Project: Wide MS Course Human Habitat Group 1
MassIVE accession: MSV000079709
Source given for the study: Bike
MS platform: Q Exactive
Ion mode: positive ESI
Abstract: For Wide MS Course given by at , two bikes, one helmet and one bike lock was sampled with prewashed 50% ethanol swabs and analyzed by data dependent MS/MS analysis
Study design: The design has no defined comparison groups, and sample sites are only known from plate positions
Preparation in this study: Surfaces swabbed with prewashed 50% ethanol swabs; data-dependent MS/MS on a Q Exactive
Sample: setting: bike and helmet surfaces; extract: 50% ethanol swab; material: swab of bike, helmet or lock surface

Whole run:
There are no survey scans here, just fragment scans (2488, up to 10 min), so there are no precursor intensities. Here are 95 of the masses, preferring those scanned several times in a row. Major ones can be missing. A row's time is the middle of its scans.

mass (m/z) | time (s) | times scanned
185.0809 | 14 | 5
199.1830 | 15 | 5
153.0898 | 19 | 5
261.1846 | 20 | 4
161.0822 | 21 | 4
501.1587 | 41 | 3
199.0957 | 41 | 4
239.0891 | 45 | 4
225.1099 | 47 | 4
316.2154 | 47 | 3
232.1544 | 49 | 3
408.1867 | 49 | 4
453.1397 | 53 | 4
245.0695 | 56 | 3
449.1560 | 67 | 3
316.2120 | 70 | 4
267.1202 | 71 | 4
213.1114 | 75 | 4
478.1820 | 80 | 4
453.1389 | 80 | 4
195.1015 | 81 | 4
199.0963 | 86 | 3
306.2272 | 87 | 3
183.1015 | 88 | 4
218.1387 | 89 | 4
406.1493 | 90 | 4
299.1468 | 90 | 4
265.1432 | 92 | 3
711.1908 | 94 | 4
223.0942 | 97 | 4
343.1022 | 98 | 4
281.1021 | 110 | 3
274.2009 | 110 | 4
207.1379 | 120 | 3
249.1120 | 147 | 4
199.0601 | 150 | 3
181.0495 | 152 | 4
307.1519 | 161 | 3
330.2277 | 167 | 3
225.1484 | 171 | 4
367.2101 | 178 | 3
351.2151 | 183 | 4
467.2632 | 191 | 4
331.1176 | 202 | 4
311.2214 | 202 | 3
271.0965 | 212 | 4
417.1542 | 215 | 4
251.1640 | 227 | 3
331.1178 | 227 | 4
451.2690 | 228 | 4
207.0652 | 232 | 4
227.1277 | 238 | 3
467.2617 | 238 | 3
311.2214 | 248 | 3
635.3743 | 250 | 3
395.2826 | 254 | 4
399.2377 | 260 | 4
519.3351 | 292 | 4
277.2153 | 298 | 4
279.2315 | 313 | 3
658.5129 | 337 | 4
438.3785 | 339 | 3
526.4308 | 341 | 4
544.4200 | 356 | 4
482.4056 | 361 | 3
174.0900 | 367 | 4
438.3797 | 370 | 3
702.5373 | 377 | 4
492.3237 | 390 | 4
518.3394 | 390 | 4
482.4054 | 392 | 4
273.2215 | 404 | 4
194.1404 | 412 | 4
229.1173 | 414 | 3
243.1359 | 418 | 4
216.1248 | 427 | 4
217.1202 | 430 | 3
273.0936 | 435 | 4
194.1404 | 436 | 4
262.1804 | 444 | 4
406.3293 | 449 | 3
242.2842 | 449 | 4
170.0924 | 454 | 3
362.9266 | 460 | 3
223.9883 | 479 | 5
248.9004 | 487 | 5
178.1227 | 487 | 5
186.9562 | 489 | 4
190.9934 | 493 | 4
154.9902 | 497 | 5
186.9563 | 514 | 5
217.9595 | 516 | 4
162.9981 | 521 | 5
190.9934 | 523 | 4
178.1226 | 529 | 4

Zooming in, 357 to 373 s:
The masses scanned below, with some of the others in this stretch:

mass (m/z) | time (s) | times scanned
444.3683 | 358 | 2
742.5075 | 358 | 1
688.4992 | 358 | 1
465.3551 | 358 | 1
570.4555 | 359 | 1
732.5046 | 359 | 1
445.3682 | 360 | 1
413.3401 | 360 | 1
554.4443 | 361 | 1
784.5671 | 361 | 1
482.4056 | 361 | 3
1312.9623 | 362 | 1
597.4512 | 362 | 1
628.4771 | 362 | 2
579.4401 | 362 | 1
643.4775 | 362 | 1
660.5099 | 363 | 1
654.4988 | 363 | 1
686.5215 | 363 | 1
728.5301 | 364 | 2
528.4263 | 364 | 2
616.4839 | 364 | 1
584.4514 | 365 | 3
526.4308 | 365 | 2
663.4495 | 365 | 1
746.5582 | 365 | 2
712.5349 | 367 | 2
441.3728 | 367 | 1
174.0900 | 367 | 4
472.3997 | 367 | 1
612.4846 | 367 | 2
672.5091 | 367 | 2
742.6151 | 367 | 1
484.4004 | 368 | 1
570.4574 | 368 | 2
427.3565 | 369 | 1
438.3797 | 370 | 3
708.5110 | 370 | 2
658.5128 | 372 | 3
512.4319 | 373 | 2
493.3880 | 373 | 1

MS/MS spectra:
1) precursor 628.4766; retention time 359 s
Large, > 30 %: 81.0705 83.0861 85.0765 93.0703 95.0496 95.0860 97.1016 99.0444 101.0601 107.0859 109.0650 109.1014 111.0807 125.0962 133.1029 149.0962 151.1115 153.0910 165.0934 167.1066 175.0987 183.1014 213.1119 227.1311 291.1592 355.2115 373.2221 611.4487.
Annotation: Ion formula probably C35H66NO8+. (p = 0.79).
Peak formulas, by exact mass: 373.2221 = C19H33O7+ | 355.2115 = C19H31O6+ | 291.1592 = C17H23O4+ | 227.1311 = C15H17NO+• | 213.1119 = C11H17O4+ | 183.1014 = C10H15O3+ | 175.0987 = C11H13NO+• | 167.1066 = C10H15O2+ | 151.1115 = C10H15O+ | 111.0807 = C7H11O+ | 109.1014 = C8H13+ | 109.0650 = C7H9O+ | 107.0859 = C8H11+ | 101.0601 = C5H9O2+ | 99.0444 = C5H7O2+ | 97.1016 = C7H13+ | 95.0860 = C7H11+ | 95.0496 = C6H7O+ | 93.0703 = C7H9+ | 83.0861 = C6H11+ | 81.0705 = C6H9+

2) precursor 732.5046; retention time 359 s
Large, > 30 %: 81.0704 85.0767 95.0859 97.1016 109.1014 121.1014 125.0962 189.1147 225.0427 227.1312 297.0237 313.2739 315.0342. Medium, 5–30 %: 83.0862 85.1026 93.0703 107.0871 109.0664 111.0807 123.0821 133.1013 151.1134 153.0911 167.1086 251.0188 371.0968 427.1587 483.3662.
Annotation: Low-mass fragments fit 111.0807 C7H11O+, 109.1014 C8H13+, 97.1016 C7H13+, 95.0859 C7H11+, 93.0703 C7H9+, 85.0767 C4H9N2+, 83.0862 C6H11+, 81.0704 C6H9+.

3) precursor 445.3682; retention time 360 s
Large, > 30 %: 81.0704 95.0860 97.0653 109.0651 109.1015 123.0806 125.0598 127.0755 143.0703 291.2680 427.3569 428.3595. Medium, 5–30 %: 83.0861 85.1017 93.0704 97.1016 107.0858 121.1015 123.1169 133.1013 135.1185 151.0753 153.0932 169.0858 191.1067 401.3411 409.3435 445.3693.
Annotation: Ion formula C29H49O3+; adduct and structure open. (p = 0.94).
Peak formulas, by exact mass: 445.3693 = precursor | 427.3569 = C29H47O2+ | 401.3411 = C27H45O2+ | 291.2680 = C20H35O+ | 191.1067 = C12H15O2+ | 169.0858 = C9H13O3+ | 151.0753 = C9H11O2+ | 143.0703 = C7H11O3+ | 127.0755 = C7H11O2+ | 125.0598 = C7H9O2+ | 123.1169 = C9H15+ | 109.1015 = C8H13+ | 109.0651 = C7H9O+ | 107.0858 = C8H11+ | 97.1016 = C7H13+ | 97.0653 = C6H9O+ | 95.0860 = C7H11+ | 93.0704 = C7H9+ | 85.1017 = C6H13+ | 83.0861 = C6H11+ | 81.0704 = C6H9+

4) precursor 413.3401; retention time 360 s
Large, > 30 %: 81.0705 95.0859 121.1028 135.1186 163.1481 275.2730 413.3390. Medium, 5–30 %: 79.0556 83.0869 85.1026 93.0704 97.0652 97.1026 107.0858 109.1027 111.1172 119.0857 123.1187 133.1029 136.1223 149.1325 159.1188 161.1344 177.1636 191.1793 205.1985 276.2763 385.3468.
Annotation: Ion formula C28H45O2+; adduct and structure open. (p = 0.96).
Peak formulas, by exact mass: 413.3390 = precursor | 385.3468 = C27H45O+ | 275.2730 = C20H35+ | 191.1793 = C14H23+ | 177.1636 = C13H21+ | 163.1481 = C12H19+ | 149.1325 = C11H17+ | 119.0857 = C9H11+ | 111.1172 = C8H15+ | 107.0858 = C8H11+ | 97.0652 = C6H9O+ | 95.0859 = C7H11+ | 93.0704 = C7H9+ | 81.0705 = C6H9+

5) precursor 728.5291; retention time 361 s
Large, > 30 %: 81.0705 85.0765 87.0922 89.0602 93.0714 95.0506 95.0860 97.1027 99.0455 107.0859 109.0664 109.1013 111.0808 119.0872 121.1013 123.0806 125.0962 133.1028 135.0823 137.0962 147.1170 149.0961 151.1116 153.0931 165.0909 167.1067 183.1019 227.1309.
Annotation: Low-mass fragments fit 147.1170 C11H15+, 137.0962 C9H13O+, 111.0808 C7H11O+, 109.1013 C8H13+, 107.0859 C8H11+, 95.0860 C7H11+, 89.0602 C4H9O2+, 87.0922 C4H11N2+, 85.0765 C4H9N2+, 81.0705 C6H9+. Often a marker: 89.0602 (polyethylene glycol unit); isomers are possible.

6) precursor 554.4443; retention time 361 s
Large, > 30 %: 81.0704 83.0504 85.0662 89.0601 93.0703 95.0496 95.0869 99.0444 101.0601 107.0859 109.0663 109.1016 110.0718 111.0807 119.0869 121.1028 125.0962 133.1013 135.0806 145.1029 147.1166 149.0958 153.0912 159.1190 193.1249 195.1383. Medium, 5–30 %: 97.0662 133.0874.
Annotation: Low-mass fragments fit 147.1166 C11H15+, 111.0807 C7H11O+, 109.1016 C8H13+, 107.0859 C8H11+, 101.0601 C5H9O2+, 99.0444 C5H7O2+, 95.0496 C6H7O+, 93.0703 C7H9+, 89.0601 C4H9O2+, 81.0704 C6H9+. Often a marker: 89.0601 (polyethylene glycol unit); isomers are possible.

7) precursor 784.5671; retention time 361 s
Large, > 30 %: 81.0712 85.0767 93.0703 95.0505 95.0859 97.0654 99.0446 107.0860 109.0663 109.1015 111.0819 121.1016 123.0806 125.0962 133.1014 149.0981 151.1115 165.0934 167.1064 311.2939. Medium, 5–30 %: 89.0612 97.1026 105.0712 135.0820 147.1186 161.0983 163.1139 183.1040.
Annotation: Low-mass fragments fit 109.1015 C8H13+, 107.0860 C8H11+, 99.0446 C5H7O2+, 97.0654 C6H9O+, 95.0859 C7H11+, 93.0703 C7H9+, 85.0767 C4H9N2+.

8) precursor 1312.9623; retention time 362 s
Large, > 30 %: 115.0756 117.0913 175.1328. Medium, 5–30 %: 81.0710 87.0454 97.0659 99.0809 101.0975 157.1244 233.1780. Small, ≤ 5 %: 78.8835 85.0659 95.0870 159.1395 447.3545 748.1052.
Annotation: [M+NH4]+ of C66H134O23; best candidate, uncertain: CC(O)COC(C)COC(C)COC(C)COC(C)COC(C)COC(C)COC(C)COC(C)COC(C)COC(C)COC(C)COC(C)COC(C)COC(C)COC(C)COC(C)COC(C)COC(C)COC(C)COC(C)COC(C)CO. (p = 0.64).
Candidates for C66H134O23 [M+NH4]+, with the chance of each: CC(O)COC(C)COC(C)COC(C)COC(C)COC(C)COC(C)COC(C)COC(C)COC(C)COC(C)COC(C)COC(C)COC(C)COC(C)COC(C)COC(C)COC(C)COC(C)COC(C)COC(C)COC(C)CO: 64% | something else: 36%
Peak formulas, by exact mass: 233.1780 = C15H23NO+• | 175.1328 = C9H19O3+ | 117.0913 = C6H13O2+ | 115.0756 = C6H11O2+ | 99.0809 = C6H11O+

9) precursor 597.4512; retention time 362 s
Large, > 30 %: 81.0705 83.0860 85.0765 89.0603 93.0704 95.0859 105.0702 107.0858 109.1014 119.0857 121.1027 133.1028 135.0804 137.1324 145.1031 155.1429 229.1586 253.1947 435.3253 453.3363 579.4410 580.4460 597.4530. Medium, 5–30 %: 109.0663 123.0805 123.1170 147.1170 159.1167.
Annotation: Ion formula probably C38H61O5+. Another ion of the same compound would help confirm this. (p = 0.89).
Peak formulas, by exact mass: 597.4530 = precursor | 579.4410 = C38H59O4+ | 453.3363 = C30H45O3+ | 435.3253 = C30H43O2+ | 253.1947 = C19H25+ | 229.1586 = C16H21O+ | 159.1167 = C12H15+ | 155.1429 = C10H19O+ | 147.1170 = C11H15+ | 137.1324 = C10H17+ | 123.1170 = C9H15+ | 119.0857 = C9H11+ | 109.1014 = C8H13+ | 107.0858 = C8H11+ | 105.0702 = C8H9+ | 95.0859 = C7H11+ | 93.0704 = C7H9+ | 83.0860 = C6H11+ | 81.0705 = C6H9+

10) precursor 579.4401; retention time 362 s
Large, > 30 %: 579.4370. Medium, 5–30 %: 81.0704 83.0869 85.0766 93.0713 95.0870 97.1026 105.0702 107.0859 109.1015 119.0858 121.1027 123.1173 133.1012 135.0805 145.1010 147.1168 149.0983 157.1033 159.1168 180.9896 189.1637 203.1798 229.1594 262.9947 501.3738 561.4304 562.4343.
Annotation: Mass differences fit H2O to 561.4304. Low-mass fragments fit 159.1168 C12H15+, 147.1168 C11H15+, 145.1010 C11H13+, 123.1173 C9H15+, 119.0858 C9H11+, 109.1015 C8H13+, 107.0859 C8H11+, 105.0702 C8H9+, 85.0766 C4H9N2+, 81.0704 C6H9+.

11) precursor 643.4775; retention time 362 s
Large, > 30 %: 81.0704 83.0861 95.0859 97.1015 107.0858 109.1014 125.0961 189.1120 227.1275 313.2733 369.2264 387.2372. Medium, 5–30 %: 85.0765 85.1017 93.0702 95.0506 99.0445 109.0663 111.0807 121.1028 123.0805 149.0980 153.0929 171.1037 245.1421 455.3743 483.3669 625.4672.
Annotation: Ion C36H67O9+, likely [M+H]+ of C36H66O9; structure open. (p = 0.95).
Peak formulas, by exact mass: 625.4672 = C36H65O8+ | 483.3669 = C28H51O6+ | 455.3743 = C27H51O5+ | 387.2372 = C20H35O7+ | 369.2264 = C20H33O6+ | 313.2733 = C19H37O3+ | 227.1275 = C12H19O4+ | 189.1120 = C9H17O4+ | 111.0807 = C7H11O+ | 109.1014 = C8H13+ | 107.0858 = C8H11+ | 99.0445 = C5H7O2+ | 97.1015 = C7H13+ | 95.0859 = C7H11+ | 93.0702 = C7H9+ | 85.1017 = C6H13+ | 83.0861 = C6H11+ | 81.0704 = C6H9+

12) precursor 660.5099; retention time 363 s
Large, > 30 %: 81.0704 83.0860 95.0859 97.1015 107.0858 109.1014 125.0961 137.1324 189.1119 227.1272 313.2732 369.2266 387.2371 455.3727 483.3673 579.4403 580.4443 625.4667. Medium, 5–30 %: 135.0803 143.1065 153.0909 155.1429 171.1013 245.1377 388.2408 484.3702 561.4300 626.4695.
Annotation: Low-mass fragments fit 137.1324 C10H17+, 109.1014 C8H13+, 107.0858 C8H11+, 97.1015 C7H13+, 95.0859 C7H11+, 83.0860 C6H11+, 81.0704 C6H9+.

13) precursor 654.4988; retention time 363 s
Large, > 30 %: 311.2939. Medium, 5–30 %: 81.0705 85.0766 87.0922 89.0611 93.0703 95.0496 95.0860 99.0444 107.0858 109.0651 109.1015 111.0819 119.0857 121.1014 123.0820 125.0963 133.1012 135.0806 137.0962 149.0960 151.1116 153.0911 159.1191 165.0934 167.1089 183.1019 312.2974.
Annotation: Low-mass fragments fit 151.1116 C10H15O+, 137.0962 C9H13O+, 119.0857 C9H11+, 109.1015 C8H13+, 109.0651 C7H9O+, 107.0858 C8H11+, 99.0444 C5H7O2+, 95.0860 C7H11+, 95.0496 C6H7O+, 93.0703 C7H9+, 87.0922 C4H11N2+, 85.0766 C4H9N2+, 81.0705 C6H9+.

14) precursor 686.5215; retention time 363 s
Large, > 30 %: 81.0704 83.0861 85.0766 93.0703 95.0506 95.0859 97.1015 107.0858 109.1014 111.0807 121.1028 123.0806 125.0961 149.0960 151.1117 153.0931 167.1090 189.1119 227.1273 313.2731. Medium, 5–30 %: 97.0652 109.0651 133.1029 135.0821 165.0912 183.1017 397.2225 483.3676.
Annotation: Low-mass fragments fit 151.1117 C10H15O+, 111.0807 C7H11O+, 109.1014 C8H13+, 109.0651 C7H9O+, 107.0858 C8H11+, 97.1015 C7H13+, 97.0652 C6H9O+, 95.0859 C7H11+, 93.0703 C7H9+, 85.0766 C4H9N2+, 83.0861 C6H11+, 81.0704 C6H9+.

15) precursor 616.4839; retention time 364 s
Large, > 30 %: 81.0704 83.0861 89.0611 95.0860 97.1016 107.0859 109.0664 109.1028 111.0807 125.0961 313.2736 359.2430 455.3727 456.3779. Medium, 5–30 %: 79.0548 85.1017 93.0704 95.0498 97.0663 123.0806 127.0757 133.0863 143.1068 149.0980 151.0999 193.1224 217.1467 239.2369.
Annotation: Low-mass fragments fit 143.1068 C8H15O2+, 127.0757 C7H11O2+, 111.0807 C7H11O+, 107.0859 C8H11+, 97.1016 C7H13+, 95.0860 C7H11+, 95.0498 C6H7O+, 93.0704 C7H9+, 85.1017 C6H13+, 83.0861 C6H11+, 81.0704 C6H9+, 79.0548 C6H7+.

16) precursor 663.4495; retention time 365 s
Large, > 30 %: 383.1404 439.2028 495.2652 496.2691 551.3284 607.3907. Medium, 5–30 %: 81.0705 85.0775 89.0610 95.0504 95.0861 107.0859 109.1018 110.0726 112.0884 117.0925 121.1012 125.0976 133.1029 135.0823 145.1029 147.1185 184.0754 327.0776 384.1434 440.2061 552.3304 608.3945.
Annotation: [M+H]+ of C42H63O4P, probably Tris(2,4-di-tert-butylphenyl)phosphate, CC(C)(C)c1ccc(OP(=O)(Oc2ccc(C(C)(C)C)cc2C(C)(C)C)Oc2ccc(C(C)(C)C)cc2C(C)(C)C)c(C(C)(C)C)c1. (p = 0.80). Class: Organic phosphoric acids and derivatives.
Candidates for C42H63O4P [M+H]+, with the chance of each: Tris(2,4-di-tert-butylphenyl)phosphate, CC(C)(C)c1ccc(OP(=O)(Oc2ccc(C(C)(C)C)cc2C(C)(C)C)Oc2ccc(C(C)(C)C)cc2C(C)(C)C)c(C(C)(C)C)c1: 80% | something else: 20%
Peak formulas, by exact mass: 607.3907 = C38H56O4P+ | 551.3284 = C34H48O4P+ | 495.2652 = C30H40O4P+ | 439.2028 = C26H32O4P+ | 383.1404 = C22H24O4P+ | 327.0776 = C18H16O4P+ | 109.1018 = C8H13+ | 107.0859 = C8H11+ | 95.0861 = C7H11+ | 81.0705 = C6H9+

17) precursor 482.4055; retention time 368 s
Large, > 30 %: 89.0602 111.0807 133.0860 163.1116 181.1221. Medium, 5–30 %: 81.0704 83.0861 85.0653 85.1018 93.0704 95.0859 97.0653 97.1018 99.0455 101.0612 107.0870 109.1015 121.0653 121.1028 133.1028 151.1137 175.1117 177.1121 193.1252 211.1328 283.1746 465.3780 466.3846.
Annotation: Ion C25H56NO7+, likely [M+NH4]+ of C25H52O7; structure open. (p = 0.90). Class: Organooxygen compounds. A better scan would help confirm this.
Peak formulas, by exact mass: 465.3780 = C25H53O7+ | 283.1746 = C12H27O7+ | 211.1328 = C12H19O3+ | 181.1221 = C11H17O2+ | 175.1117 = C12H15O+ | 163.1116 = C11H15O+ | 121.0653 = C8H9O+ | 111.0807 = C7H11O+ | 109.1015 = C8H13+ | 97.1018 = C7H13+ | 97.0653 = C6H9O+ | 95.0859 = C7H11+ | 93.0704 = C7H9+ | 85.1018 = C6H13+ | 85.0653 = C5H9O+ | 83.0861 = C6H11+ | 81.0704 = C6H9+

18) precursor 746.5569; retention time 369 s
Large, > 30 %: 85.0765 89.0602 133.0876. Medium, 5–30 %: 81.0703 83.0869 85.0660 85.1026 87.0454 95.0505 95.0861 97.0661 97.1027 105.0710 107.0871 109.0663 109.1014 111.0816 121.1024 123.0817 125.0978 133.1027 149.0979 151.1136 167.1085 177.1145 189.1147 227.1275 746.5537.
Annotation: Ion formula probably C44H76NO8+.

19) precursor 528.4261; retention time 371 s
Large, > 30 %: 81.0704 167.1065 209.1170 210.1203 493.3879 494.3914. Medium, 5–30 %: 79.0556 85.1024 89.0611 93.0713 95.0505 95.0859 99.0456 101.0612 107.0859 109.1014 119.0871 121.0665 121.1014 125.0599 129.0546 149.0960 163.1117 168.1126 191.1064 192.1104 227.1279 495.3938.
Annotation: Ion C30H58NO6+, likely [M+NH4]+ of C30H54O6; structure open. (p = 0.93).
Peak formulas, by exact mass: 493.3879 = C30H53O5+ | 227.1279 = C12H19O4+ | 209.1170 = C12H17O3+ | 191.1064 = C12H15O2+ | 167.1065 = C10H15O2+ | 163.1117 = C11H15O+ | 129.0546 = C6H9O3+ | 125.0599 = C7H9O2+ | 109.1014 = C8H13+ | 107.0859 = C8H11+ | 95.0859 = C7H11+ | 81.0704 = C6H9+

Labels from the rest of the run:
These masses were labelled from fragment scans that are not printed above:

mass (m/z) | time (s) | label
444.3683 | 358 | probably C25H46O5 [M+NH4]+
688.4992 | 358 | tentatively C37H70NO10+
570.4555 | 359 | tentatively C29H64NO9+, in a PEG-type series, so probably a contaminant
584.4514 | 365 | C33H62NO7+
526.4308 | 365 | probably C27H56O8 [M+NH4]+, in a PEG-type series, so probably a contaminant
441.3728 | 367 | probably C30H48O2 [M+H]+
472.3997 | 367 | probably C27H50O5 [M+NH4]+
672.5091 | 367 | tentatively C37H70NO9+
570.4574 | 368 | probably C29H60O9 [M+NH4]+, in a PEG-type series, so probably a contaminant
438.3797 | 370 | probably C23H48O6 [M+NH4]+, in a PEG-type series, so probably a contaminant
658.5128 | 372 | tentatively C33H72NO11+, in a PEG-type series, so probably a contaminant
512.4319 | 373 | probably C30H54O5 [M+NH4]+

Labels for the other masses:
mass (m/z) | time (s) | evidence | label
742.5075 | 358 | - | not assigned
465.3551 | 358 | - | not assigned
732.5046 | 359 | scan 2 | not assigned
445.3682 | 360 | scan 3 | C29H49O3+
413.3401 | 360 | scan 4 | C28H45O2+
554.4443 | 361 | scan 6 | not assigned
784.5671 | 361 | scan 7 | not assigned
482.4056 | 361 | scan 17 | probably C25H52O7 [M+NH4]+, in a PEG-type series, so probably a contaminant
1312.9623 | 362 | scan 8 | tentatively CC(O)COC(C)COC(C)COC(C)COC(C)COC(C)COC(C)COC(C)COC(C)COC(C)COC(C)COC(C)COC(C)COC(C)COC(C)COC(C)COC(C)COC(C)COC(C)COC(C)COC(C)COC(C)CO, C66H134O23 [M+NH4]+, usually a lab contaminant
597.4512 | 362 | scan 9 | tentatively C38H61O5+
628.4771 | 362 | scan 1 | tentatively C35H66NO8+
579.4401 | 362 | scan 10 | not assigned
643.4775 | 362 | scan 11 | probably C36H66O9 [M+H]+
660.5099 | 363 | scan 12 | not assigned
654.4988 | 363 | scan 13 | not assigned
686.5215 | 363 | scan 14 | not assigned
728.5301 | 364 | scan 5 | not assigned
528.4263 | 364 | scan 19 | probably C30H54O6 [M+NH4]+
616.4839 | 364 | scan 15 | not assigned
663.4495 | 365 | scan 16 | likely Tris(2,4-di-tert-butylphenyl)phosphate, C42H63O4P [M+H]+, usually a lab contaminant
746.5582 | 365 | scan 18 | tentatively C44H76NO8+
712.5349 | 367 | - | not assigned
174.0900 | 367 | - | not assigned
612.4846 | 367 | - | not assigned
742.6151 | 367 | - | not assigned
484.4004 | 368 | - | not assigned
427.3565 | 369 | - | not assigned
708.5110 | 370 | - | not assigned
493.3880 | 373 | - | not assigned